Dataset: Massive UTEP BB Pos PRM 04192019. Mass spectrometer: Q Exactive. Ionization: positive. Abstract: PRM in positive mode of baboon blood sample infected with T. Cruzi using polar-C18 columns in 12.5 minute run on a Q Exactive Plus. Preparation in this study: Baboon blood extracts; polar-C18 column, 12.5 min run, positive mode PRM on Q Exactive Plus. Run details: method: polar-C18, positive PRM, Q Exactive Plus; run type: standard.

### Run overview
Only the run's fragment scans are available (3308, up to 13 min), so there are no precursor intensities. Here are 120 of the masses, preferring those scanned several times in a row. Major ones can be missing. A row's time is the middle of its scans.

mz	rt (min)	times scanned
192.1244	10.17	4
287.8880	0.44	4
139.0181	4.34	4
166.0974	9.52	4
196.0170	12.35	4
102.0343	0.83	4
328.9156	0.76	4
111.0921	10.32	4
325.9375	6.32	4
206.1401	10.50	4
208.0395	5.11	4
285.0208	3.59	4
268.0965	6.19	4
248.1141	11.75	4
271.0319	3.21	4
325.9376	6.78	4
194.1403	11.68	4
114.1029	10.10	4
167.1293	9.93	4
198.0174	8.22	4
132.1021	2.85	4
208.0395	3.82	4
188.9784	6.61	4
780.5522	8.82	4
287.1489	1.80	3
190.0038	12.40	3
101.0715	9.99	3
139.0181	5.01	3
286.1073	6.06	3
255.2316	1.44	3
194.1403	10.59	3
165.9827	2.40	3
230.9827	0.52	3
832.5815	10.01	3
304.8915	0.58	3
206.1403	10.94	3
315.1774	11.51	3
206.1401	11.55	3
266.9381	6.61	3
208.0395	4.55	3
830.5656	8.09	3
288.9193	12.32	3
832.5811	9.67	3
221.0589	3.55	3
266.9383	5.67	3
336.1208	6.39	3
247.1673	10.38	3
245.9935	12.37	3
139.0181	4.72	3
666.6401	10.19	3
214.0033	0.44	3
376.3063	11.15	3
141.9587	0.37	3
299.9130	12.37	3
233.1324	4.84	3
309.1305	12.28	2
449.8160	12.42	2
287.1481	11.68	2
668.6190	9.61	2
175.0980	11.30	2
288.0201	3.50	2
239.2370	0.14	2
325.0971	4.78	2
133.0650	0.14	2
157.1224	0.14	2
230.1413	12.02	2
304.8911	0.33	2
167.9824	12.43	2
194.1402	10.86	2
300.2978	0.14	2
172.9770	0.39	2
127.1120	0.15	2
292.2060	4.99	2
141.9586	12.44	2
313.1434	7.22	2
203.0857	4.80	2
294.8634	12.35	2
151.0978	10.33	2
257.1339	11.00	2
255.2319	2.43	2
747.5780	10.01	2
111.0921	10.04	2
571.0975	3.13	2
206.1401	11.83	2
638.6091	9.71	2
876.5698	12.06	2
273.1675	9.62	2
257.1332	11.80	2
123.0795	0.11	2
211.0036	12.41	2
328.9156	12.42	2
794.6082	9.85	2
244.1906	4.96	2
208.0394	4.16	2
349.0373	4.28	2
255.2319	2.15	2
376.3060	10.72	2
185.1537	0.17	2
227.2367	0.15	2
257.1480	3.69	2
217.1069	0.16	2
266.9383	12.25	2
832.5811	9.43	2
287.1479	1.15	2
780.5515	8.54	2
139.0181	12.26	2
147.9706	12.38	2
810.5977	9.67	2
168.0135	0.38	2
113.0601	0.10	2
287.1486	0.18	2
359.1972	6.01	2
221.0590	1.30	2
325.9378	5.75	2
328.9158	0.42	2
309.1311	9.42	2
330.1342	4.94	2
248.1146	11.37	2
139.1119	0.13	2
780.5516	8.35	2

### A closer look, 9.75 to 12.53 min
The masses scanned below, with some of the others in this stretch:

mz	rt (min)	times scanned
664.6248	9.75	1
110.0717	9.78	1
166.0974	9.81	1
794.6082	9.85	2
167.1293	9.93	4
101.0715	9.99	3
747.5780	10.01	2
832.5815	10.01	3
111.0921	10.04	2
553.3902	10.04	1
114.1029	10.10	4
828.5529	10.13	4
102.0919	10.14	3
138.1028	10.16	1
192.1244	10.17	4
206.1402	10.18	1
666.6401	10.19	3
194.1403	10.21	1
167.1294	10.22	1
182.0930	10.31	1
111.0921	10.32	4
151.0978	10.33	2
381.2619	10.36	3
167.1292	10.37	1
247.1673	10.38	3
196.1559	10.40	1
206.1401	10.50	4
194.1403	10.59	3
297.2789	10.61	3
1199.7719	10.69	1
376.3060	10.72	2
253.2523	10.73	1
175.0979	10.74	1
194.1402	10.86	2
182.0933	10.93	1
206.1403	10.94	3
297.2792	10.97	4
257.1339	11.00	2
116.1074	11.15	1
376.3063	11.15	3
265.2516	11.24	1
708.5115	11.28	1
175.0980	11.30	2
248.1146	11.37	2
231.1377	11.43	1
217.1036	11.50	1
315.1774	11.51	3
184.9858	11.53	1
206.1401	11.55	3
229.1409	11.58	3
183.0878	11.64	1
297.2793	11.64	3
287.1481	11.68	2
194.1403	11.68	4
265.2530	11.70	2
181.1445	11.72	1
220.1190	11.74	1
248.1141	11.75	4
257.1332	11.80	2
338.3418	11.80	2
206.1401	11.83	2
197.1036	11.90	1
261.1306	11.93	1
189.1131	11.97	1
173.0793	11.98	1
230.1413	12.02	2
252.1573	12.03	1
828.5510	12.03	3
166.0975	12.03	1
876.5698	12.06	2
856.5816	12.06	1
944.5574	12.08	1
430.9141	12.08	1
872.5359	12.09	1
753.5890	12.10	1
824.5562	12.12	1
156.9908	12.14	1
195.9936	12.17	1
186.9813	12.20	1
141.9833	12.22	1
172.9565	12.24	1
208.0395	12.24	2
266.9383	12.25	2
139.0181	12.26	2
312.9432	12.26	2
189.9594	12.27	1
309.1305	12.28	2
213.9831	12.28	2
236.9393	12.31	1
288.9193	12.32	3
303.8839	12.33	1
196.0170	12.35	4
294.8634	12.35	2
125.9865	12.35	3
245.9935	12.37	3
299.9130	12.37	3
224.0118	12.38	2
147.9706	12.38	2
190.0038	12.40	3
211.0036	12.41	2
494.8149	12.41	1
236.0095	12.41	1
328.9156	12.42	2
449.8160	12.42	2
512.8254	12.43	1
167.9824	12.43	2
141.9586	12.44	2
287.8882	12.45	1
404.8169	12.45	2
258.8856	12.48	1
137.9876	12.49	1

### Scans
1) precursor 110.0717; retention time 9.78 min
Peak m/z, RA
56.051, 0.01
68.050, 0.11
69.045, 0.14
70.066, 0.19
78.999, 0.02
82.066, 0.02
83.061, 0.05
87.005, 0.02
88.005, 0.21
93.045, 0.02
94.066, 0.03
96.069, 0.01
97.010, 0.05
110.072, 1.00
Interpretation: Composition C5H8N3+; not identified further.
Fragment ions:
- 68.050 C4H6N+ (loss of CH2N2)
- 69.045 C3H5N2+ (loss of C2H3N)
- 70.066 C4H8N+ (loss of CN2)
- 83.061 C4H7N2+ (loss of HCN)
- 93.045 C5H5N2+ (loss of NH3)
- 110.072 C5H8N3+ (precursor)

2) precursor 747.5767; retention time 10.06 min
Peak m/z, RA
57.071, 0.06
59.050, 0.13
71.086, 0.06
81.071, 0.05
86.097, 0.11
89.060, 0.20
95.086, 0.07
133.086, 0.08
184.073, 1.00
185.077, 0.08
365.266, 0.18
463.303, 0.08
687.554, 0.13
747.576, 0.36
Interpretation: Low-mass fragments fit 95.086 C7H11+, 89.060 C4H9O2+, 86.097 C5H12N+, 81.071 C6H9+, 71.086 C5H11+, 59.050 C3H7O+, 57.071 C4H9+. Commonly read as 89.060 (polyethylene glycol unit), though other structures fit. No formula scored well. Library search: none.

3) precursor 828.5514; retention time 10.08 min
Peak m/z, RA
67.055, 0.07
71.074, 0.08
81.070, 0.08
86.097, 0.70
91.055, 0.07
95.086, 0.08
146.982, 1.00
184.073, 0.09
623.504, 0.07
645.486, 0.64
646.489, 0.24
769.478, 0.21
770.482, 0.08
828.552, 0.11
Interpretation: C46H80NNaO8P+; most likely C46H80NO8P as [M+Na]+. No structure assigned.
Fragment ions:
- 67.055 C5H7+
- 81.070 C6H9+
- 86.097 C5H12N+
- 91.055 C7H7+
- 95.086 C7H11+
- 146.982 C2H5NaO4P+
- 769.478 C43H71NaO8P+ (loss of C3H9N)
- 828.552 C46H80NNaO8P+ (precursor)

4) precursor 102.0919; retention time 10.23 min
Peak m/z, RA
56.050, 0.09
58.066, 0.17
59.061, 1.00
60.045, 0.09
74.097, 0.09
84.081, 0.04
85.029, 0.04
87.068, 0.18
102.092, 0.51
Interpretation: Tentative composition C5H12NO+.

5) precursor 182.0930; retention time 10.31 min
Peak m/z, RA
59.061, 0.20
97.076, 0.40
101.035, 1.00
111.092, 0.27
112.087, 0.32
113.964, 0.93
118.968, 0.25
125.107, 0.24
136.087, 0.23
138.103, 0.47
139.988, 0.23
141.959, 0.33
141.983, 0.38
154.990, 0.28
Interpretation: Tentative composition C8H12N3O2+. The call may need more than this one scan.
Fragment ions:
- 59.061 C2H7N2+ (loss of C6H5NO2)
- 97.076 C5H9N2+ (loss of C3H3NO2)
- 101.035 C3H5N2O2+ (loss of C5H7N)
- 111.092 C6H11N2+ (loss of C2HNO2)
- 112.087 C5H10N3+ (loss of C3H2O2)
- 136.087 C7H10N3+ (loss of CH2O2)
- 138.103 C7H12N3+ (loss of CO2)

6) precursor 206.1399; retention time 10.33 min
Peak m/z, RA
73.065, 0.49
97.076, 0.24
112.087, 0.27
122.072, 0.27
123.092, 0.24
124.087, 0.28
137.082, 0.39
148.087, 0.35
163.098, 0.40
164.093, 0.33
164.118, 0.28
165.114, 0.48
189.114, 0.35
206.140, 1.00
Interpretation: Tentative composition C10H16N5+.
Fragment ions:
- 97.076 C5H9N2+ (loss of C5H7N3)
- 112.087 C5H10N3+ (loss of C5H6N2)
- 122.072 C6H8N3+ (loss of C4H8N2)
- 123.092 C7H11N2+ (loss of C3H5N3)
- 124.087 C6H10N3+ (loss of C4H6N2)
- 137.082 C6H9N4+ (loss of C4H7N)
- 148.087 C8H10N3+ (loss of C2H6N2)
- 163.098 C8H11N4+ (loss of C2H5N)
- 164.093 C7H10N5+ (loss of C3H6)
- 165.114 C8H13N4+ (loss of C2H3N)
- 189.114 C10H13N4+ (loss of NH3)
- 206.140 C10H16N5+ (precursor)

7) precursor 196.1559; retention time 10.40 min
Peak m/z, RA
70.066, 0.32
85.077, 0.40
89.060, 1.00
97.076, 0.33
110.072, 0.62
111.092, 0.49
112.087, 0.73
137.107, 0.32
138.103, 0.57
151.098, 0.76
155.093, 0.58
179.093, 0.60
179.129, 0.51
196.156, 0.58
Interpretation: Tentative composition C9H18N5+. A better scan would help confirm this.
Fragment ions:
- 70.066 C4H8N+ (loss of C5H10N4)
- 85.077 C4H9N2+ (loss of C5H9N3)
- 97.076 C5H9N2+ (loss of C4H9N3)
- 110.072 C5H8N3+ (loss of C4H10N2)
- 111.092 C6H11N2+ (loss of C3H7N3)
- 112.087 C5H10N3+ (loss of C4H8N2)
- 137.107 C8H13N2+ (loss of CH5N3)
- 138.103 C7H12N3+ (loss of C2H6N2)
- 151.098 C7H11N4+ (loss of C2H7N)
- 179.129 C9H15N4+ (loss of NH3)
- 196.156 C9H18N5+ (precursor)

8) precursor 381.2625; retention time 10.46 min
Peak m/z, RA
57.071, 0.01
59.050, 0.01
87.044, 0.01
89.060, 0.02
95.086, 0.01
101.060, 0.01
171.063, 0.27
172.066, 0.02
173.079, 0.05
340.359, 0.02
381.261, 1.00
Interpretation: Tentative composition C20H38NaO5+.
Fragment ions:
- 57.071 C4H9+
- 101.060 C5H9O2+
- 171.063 C6H12NaO4+
- 173.079 C6H14NaO4+
- 381.261 C20H38NaO5+ (precursor)

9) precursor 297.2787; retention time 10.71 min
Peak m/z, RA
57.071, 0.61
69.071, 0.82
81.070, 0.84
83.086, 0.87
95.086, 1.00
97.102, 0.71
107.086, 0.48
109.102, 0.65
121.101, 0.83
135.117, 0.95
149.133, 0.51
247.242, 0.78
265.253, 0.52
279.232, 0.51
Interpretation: A weak lead: FA 18:1 methyl ester, C19H36O2, [M+H]+.
Fragment ions:
- 57.071 C4H9+
- 69.071 C5H9+
- 81.070 C6H9+
- 83.086 C6H11+
- 95.086 C7H11+
- 97.102 C7H13+
- 107.086 C8H11+
- 109.102 C8H13+ (loss of C11H24O2)
- 121.101 C9H13+
- 135.117 C10H15+
- 149.133 C11H17+
- 247.242 C18H31+
- 265.253 C18H33O+ (loss of CH4O)

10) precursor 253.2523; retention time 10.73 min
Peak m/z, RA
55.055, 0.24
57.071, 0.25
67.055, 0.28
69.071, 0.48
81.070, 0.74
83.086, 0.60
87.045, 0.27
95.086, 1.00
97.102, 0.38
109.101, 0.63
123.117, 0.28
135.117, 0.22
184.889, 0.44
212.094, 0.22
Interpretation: C17H33O+; most likely C17H32O as [M+H]+. No structure assigned.
Fragment ions:
- 55.055 C4H7+ (loss of C13H26O)
- 57.071 C4H9+ (loss of C13H24O)
- 67.055 C5H7+ (loss of C12H26O)
- 69.071 C5H9+ (loss of C12H24O)
- 81.070 C6H9+ (loss of C11H24O)
- 83.086 C6H11+ (loss of C11H22O)
- 95.086 C7H11+ (loss of C10H22O)
- 97.102 C7H13+ (loss of C10H20O)
- 109.101 C8H13+ (loss of C9H20O)
- 123.117 C9H15+ (loss of C8H18O)
- 135.117 C10H15+

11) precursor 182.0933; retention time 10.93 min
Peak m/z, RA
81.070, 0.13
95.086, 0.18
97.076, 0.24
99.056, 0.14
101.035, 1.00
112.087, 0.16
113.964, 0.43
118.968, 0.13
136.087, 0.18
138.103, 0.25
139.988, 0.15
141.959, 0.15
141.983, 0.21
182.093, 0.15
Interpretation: Tentative composition C8H12N3O2+. The call may need more than this one scan.
Fragment ions:
- 81.070 C6H9+ (loss of C2H3N3O2)
- 95.086 C7H11+ (loss of CHN3O2)
- 97.076 C5H9N2+ (loss of C3H3NO2)
- 99.056 C4H7N2O+ (loss of C4H5NO)
- 101.035 C3H5N2O2+ (loss of C5H7N)
- 112.087 C5H10N3+ (loss of C3H2O2)
- 136.087 C7H10N3+ (loss of CH2O2)
- 138.103 C7H12N3+ (loss of CO2)
- 182.093 C8H12N3O2+ (precursor)

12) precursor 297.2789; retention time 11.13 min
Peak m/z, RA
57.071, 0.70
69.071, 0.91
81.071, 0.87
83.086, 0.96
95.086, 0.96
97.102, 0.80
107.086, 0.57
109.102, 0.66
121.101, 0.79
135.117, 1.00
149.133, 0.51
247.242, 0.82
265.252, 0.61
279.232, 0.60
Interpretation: A weak lead: FA 18:1 methyl ester, C19H36O2, [M+H]+.
Fragment ions:
- 57.071 C4H9+
- 69.071 C5H9+
- 81.071 C6H9+
- 83.086 C6H11+
- 95.086 C7H11+
- 97.102 C7H13+
- 107.086 C8H11+
- 109.102 C8H13+ (loss of C11H24O2)
- 121.101 C9H13+
- 135.117 C10H15+
- 149.133 C11H17+
- 247.242 C18H31+
- 265.252 C18H33O+ (loss of CH4O)

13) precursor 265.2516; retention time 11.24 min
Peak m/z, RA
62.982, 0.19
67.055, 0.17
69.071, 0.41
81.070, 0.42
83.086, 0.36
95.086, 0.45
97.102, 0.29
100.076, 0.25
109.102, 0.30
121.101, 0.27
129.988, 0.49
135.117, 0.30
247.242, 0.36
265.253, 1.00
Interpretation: Composition C18H33O+; not identified further. Class: Fatty Acyls.
Fragment ions:
- 67.055 C5H7+ (loss of C13H26O)
- 69.071 C5H9+ (loss of C13H24O)
- 81.070 C6H9+ (loss of C12H24O)
- 83.086 C6H11+ (loss of C12H22O)
- 95.086 C7H11+ (loss of C11H22O)
- 97.102 C7H13+ (loss of C11H20O)
- 109.102 C8H13+ (loss of C10H20O)
- 121.101 C9H13+ (loss of C9H20O)
- 135.117 C10H15+ (loss of C8H18O)
- 247.242 C18H31+ (loss of H2O)
- 265.253 C18H33O+ (precursor)

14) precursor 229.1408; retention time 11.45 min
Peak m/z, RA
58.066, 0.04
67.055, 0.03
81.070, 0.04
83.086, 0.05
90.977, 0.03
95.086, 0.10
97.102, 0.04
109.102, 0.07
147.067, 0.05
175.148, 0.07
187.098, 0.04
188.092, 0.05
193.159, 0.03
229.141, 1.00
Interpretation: No formula scored well. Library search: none.

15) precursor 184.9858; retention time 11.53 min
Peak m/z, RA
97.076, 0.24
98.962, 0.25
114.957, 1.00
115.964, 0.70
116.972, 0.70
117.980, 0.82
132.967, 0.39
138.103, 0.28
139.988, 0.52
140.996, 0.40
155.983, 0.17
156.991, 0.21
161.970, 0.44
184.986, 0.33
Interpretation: Reads as inorganic or metal-containing ion.

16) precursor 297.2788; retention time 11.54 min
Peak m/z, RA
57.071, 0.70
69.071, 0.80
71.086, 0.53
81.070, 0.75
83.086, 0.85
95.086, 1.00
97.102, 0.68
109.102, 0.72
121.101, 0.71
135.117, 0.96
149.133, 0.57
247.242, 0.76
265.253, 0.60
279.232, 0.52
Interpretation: A weak lead: FA 18:1 methyl ester, C19H36O2, [M+H]+.
Fragment ions:
- 57.071 C4H9+
- 69.071 C5H9+
- 71.086 C5H11+
- 81.070 C6H9+
- 83.086 C6H11+
- 95.086 C7H11+
- 97.102 C7H13+
- 109.102 C8H13+ (loss of C11H24O2)
- 121.101 C9H13+
- 135.117 C10H15+
- 149.133 C11H17+
- 247.242 C18H31+
- 265.253 C18H33O+ (loss of CH4O)

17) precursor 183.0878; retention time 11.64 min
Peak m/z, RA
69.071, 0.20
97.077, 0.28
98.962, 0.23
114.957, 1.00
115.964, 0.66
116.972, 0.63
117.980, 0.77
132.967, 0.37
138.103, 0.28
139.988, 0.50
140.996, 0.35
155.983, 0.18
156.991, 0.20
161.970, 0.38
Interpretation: Low-mass fragments fit 97.077 C5H9N2+. No formula scored well. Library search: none.

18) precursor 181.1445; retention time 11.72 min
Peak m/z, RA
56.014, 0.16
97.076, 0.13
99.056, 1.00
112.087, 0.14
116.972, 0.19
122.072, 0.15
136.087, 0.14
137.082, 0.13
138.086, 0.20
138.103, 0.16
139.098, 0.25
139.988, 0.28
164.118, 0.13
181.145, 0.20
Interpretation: Tentative composition C9H17N4+.

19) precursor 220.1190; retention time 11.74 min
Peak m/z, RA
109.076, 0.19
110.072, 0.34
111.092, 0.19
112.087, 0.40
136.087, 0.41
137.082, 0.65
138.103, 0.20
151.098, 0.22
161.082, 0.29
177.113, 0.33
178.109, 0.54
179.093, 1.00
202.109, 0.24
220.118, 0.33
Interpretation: Tentative composition C10H14N5O+.
Fragment ions:
- 109.076 C6H9N2+ (loss of C4H5N3O)
- 110.072 C5H8N3+ (loss of C5H6N2O)
- 111.092 C6H11N2+ (loss of C4H3N3O)
- 112.087 C5H10N3+ (loss of C5H4N2O)
- 136.087 C7H10N3+ (loss of C3H4N2O)
- 137.082 C6H9N4+ (loss of C4H5NO)
- 138.103 C7H12N3+ (loss of C3H2N2O)
- 151.098 C7H11N4+ (loss of C3H3NO)
- 161.082 C8H9N4+ (loss of C2H5NO)
- 178.109 C8H12N5+ (loss of C2H2O)
- 179.093 C8H11N4O+ (loss of C2H3N)
- 202.109 C10H12N5+ (loss of H2O)
- 220.118 C10H14N5O+ (precursor)

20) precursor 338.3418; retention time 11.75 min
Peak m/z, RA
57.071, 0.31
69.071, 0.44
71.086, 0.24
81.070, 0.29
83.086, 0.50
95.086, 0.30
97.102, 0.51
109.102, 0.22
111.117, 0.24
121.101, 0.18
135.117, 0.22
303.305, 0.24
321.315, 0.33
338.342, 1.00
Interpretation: C22H44NO+; most likely C22H43NO as [M+H]+. No structure assigned.
Fragment ions:
- 57.071 C4H9+
- 69.071 C5H9+
- 71.086 C5H11+
- 81.070 C6H9+
- 83.086 C6H11+
- 95.086 C7H11+
- 97.102 C7H13+
- 109.102 C8H13+
- 111.117 C8H15+
- 121.101 C9H13+
- 135.117 C10H15+
- 303.305 C22H39+ (loss of H2O + NH3)
- 321.315 C22H41O+ (loss of NH3)
- 338.342 C22H44NO+ (precursor)

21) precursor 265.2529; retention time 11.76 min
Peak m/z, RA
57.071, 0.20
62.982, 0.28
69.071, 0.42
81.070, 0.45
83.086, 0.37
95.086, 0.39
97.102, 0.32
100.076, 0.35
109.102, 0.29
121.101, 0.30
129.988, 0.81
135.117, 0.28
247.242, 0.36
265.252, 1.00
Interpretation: Composition C18H33O+; not identified further. Class: Fatty Acyls.
Fragment ions:
- 57.071 C4H9+
- 69.071 C5H9+ (loss of C13H24O)
- 81.070 C6H9+ (loss of C12H24O)
- 83.086 C6H11+ (loss of C12H22O)
- 95.086 C7H11+ (loss of C11H22O)
- 97.102 C7H13+ (loss of C11H20O)
- 109.102 C8H13+ (loss of C10H20O)
- 121.101 C9H13+ (loss of C9H20O)
- 135.117 C10H15+ (loss of C8H18O)
- 247.242 C18H31+ (loss of H2O)
- 265.252 C18H33O+ (precursor)

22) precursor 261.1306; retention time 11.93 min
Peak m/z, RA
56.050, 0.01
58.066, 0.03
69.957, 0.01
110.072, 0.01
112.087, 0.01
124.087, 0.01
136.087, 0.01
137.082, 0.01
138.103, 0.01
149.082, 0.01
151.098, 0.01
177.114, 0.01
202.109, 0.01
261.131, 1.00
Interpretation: Low-mass fragments fit 138.103 C7H12N3+, 136.087 C7H10N3+, 58.066 C3H8N+, 56.050 C3H6N+. Ranked ion formulas (unconfirmed): C8H17N6O4+ 0.11. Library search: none.

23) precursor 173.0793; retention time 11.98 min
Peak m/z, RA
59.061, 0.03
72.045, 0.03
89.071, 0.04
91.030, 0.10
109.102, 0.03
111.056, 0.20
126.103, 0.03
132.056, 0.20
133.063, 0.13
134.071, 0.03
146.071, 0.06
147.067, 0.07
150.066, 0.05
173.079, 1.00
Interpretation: Low-mass fragments fit 134.071 C7H8N3+, 111.056 C5H7N2O+, 91.030 C5H3N2+. No formula scored well. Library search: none.

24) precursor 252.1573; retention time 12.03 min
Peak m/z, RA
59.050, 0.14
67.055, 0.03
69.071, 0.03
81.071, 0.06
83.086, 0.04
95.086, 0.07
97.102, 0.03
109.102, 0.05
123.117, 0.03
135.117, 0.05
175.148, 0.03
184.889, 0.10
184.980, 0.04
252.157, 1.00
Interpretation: Low-mass fragments fit 123.117 C9H15+, 109.102 C8H13+, 97.102 C7H13+, 95.086 C7H11+, 83.086 C6H11+, 81.071 C6H9+, 69.071 C5H9+, 67.055 C5H7+, 59.050 C3H7O+. No formula scored well. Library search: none.

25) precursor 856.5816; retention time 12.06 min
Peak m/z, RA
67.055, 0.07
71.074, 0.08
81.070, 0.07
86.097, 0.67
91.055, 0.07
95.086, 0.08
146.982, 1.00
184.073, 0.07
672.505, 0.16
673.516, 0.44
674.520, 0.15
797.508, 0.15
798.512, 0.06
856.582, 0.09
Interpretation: C48H84NNaO8P+; most likely C48H84NO8P as [M+Na]+. No structure assigned. Class: Glycerophospholipids.
Fragment ions:
- 67.055 C5H7+
- 81.070 C6H9+
- 86.097 C5H12N+
- 91.055 C7H7+
- 95.086 C7H11+
- 146.982 C2H5NaO4P+
- 797.508 C45H75NaO8P+ (loss of C3H9N)
- 856.582 C48H84NNaO8P+ (precursor)

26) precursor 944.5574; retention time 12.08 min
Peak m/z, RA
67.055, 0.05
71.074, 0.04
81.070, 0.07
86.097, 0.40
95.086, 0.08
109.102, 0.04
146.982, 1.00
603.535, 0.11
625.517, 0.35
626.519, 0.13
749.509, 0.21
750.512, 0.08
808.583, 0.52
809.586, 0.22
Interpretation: Low-mass fragments fit 95.086 C7H11+, 86.097 C5H12N+, 81.070 C6H9+. No formula scored well. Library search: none.

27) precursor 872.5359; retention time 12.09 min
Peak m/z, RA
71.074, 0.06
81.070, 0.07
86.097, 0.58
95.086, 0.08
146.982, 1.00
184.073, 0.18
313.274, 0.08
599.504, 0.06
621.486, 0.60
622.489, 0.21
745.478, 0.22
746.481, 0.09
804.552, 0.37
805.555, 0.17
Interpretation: Low-mass fragments fit 95.086 C7H11+, 86.097 C5H12N+, 81.070 C6H9+. No formula scored well. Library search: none.

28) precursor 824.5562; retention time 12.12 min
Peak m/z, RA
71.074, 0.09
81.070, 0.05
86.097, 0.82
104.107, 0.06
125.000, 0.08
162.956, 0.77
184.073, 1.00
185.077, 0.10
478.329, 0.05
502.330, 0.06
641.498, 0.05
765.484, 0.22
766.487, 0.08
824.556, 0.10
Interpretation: Precursor loses C3H9N to 765.484. Low-mass fragments fit 104.107 C5H14NO+, 86.097 C5H12N+. No formula scored well. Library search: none.

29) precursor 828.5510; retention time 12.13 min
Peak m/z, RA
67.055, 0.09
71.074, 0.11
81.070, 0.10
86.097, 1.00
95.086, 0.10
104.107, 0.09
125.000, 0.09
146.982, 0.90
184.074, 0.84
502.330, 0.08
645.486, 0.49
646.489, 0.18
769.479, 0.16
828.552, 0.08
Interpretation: C46H80NNaO8P+; most likely C46H80NO8P as [M+Na]+. No structure assigned. Class: Glycerophospholipids.
Fragment ions:
- 67.055 C5H7+
- 81.070 C6H9+
- 86.097 C5H12N+
- 95.086 C7H11+
- 104.107 C5H14NO+
- 146.982 C2H5NaO4P+
- 769.479 C43H71NaO8P+ (loss of C3H9N)
- 828.552 C46H80NNaO8P+ (precursor)

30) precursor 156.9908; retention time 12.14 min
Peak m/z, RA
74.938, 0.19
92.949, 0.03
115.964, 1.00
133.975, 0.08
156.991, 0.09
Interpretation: Reads as inorganic or metal-containing ion.

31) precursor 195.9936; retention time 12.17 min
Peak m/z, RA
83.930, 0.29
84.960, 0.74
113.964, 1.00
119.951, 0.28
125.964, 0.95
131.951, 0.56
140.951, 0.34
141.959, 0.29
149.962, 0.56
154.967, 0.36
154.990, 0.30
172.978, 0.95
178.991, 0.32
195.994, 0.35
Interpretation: Reads as inorganic or metal-containing ion.

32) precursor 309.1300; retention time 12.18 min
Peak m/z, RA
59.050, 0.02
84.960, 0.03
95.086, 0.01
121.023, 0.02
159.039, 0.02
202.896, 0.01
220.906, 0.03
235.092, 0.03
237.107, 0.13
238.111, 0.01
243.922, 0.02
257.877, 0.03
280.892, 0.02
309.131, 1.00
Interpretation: Tentative composition C11H21N2O8+. The call may need more than this one scan.

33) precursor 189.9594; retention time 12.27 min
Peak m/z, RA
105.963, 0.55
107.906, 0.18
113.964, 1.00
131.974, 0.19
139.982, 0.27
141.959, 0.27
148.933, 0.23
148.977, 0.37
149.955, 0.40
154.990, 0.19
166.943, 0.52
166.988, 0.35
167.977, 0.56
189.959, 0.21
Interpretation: Reads as inorganic or metal-containing ion.

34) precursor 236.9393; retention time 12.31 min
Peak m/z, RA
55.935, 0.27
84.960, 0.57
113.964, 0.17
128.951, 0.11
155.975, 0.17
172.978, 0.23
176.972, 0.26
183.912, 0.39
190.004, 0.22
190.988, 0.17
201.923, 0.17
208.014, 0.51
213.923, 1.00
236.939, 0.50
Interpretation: Reads as inorganic or metal-containing ion.

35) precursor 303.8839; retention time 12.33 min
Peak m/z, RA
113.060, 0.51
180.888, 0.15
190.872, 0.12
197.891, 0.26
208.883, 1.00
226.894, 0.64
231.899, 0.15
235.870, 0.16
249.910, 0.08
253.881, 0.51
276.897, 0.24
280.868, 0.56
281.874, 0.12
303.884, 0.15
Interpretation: Reads as inorganic or metal-containing ion.

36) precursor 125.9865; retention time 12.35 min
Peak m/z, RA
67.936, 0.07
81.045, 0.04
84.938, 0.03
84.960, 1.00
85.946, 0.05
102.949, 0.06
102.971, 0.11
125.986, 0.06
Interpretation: Reads as calcium adduct ion (CaC3H4NO2+).

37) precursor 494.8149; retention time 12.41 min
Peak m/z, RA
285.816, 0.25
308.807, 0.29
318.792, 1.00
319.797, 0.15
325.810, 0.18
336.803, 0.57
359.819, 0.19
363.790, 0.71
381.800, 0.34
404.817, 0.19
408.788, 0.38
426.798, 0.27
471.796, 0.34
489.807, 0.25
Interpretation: Reads as inorganic or metal-containing ion.

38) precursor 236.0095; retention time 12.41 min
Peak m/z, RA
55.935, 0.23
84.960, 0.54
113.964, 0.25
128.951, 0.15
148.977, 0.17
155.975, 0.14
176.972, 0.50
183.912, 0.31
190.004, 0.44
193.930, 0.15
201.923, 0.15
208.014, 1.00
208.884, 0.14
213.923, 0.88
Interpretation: Reads as inorganic or metal-containing ion.

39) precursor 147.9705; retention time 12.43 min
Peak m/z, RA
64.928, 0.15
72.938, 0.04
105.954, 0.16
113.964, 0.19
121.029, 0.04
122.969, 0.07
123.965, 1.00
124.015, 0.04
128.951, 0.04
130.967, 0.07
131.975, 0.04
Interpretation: Reads as inorganic or metal-containing ion.

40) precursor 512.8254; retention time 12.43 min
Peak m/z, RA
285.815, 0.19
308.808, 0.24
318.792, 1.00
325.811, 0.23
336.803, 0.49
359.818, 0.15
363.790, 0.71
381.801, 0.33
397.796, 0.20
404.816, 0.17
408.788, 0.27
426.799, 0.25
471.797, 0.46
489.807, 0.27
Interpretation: Reads as inorganic or metal-containing ion.

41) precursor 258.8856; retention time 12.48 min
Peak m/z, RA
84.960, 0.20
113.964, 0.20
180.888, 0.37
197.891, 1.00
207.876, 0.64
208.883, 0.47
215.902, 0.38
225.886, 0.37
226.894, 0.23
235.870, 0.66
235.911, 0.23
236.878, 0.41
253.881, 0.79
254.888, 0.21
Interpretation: Reads as inorganic or metal-containing ion.

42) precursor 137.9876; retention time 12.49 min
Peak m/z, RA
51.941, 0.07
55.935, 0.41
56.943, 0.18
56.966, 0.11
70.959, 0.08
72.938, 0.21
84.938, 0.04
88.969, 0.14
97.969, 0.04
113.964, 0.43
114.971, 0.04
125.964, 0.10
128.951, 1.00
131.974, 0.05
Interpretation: Reads as inorganic or metal-containing ion.

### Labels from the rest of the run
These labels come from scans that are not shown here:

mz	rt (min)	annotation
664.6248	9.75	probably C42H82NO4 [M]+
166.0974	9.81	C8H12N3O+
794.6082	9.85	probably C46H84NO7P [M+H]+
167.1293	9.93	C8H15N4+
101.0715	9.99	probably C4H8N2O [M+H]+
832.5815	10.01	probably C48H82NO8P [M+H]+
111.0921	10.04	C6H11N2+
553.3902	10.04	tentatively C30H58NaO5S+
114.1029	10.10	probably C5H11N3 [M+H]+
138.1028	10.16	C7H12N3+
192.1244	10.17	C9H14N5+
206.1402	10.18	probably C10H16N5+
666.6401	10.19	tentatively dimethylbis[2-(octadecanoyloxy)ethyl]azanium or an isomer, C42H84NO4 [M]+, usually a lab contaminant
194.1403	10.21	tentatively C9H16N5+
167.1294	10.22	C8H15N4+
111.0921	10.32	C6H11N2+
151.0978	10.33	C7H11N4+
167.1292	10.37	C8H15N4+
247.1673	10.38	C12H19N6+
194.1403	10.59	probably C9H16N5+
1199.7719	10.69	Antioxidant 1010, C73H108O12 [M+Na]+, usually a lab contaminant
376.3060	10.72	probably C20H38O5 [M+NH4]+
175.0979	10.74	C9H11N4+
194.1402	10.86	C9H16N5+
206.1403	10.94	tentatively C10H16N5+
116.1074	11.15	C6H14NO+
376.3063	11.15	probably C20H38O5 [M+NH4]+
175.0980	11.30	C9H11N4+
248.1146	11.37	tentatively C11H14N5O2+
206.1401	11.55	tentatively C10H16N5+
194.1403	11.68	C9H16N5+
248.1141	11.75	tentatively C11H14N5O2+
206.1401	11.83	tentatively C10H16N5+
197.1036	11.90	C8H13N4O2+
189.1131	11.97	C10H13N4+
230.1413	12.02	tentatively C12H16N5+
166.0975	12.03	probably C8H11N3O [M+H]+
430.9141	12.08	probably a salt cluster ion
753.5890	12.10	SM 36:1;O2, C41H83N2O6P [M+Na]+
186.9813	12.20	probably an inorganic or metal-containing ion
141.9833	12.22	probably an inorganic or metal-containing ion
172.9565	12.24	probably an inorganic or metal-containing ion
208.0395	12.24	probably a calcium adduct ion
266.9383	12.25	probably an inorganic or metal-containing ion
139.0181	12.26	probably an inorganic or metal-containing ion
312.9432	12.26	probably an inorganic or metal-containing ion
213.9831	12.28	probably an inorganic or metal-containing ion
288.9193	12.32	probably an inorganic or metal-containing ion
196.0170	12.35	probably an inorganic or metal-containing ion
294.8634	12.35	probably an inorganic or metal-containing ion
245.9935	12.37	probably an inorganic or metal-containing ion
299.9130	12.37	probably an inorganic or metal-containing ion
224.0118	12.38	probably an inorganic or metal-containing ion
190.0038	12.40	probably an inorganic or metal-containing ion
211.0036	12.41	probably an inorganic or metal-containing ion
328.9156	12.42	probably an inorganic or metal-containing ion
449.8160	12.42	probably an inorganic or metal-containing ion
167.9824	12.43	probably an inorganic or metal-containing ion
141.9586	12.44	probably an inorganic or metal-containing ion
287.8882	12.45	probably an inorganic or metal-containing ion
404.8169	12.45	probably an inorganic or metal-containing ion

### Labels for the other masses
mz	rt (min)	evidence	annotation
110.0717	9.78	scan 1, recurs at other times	C5H8N3+ (perhaps background, or a peak's tail)
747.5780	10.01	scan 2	no label
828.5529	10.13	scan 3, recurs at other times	probably C46H80NO8P [M+Na]+ (perhaps background, or a peak's tail)
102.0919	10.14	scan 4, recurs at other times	tentatively C5H12NO+ (perhaps background, or a peak's tail)
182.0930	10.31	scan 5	tentatively C8H12N3O2+
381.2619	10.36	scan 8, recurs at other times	tentatively C20H38NaO5+ (perhaps background, or a peak's tail)
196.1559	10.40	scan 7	tentatively C9H18N5+
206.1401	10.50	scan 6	tentatively C10H16N5+
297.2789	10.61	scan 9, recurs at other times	tentatively FA 18:1 methyl ester, C19H36O2 [M+H]+ (perhaps background, or a peak's tail)
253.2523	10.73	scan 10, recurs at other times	probably C17H32O [M+H]+ (perhaps background, or a peak's tail)
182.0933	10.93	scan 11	tentatively C8H12N3O2+
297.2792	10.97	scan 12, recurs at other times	tentatively FA 18:1 methyl ester, C19H36O2 [M+H]+ (perhaps background, or a peak's tail)
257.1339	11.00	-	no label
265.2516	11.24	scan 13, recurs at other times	C18H33O+ (perhaps background, or a peak's tail)
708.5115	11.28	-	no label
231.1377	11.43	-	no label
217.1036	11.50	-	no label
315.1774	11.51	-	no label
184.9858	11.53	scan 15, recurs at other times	probably an inorganic or metal-containing ion (perhaps background, or a peak's tail)
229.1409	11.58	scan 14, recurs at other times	no label (perhaps background, or a peak's tail)
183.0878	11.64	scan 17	no label
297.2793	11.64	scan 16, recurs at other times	tentatively FA 18:1 methyl ester, C19H36O2 [M+H]+ (perhaps background, or a peak's tail)
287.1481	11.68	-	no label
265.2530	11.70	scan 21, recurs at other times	C18H33O+ (perhaps background, or a peak's tail)
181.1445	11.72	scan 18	tentatively C9H17N4+
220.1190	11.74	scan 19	tentatively C10H14N5O+
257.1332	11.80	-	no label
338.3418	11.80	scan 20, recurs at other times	probably C22H43NO [M+H]+ (perhaps background, or a peak's tail)
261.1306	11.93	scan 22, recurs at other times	no label (perhaps background, or a peak's tail)
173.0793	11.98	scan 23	no label
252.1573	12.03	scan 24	no label
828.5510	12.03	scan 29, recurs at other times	probably C46H80NO8P [M+Na]+ (perhaps background, or a peak's tail)
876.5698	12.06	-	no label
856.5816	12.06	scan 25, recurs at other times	probably C48H84NO8P [M+Na]+ (perhaps background, or a peak's tail)
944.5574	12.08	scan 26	no label
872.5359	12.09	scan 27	no label
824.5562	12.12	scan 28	no label
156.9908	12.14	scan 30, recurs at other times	probably an inorganic or metal-containing ion (perhaps background, or a peak's tail)
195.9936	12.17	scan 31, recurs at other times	probably an inorganic or metal-containing ion (perhaps background, or a peak's tail)
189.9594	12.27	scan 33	probably an inorganic or metal-containing ion
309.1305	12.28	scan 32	tentatively C11H21N2O8+
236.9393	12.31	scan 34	probably an inorganic or metal-containing ion
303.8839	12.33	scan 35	probably an inorganic or metal-containing ion
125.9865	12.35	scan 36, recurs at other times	probably a calcium adduct ion (perhaps background, or a peak's tail)
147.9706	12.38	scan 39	probably an inorganic or metal-containing ion
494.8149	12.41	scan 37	probably an inorganic or metal-containing ion
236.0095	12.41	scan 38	probably an inorganic or metal-containing ion
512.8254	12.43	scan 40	probably an inorganic or metal-containing ion
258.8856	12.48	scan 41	probably an inorganic or metal-containing ion
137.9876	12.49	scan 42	probably an inorganic or metal-containing ion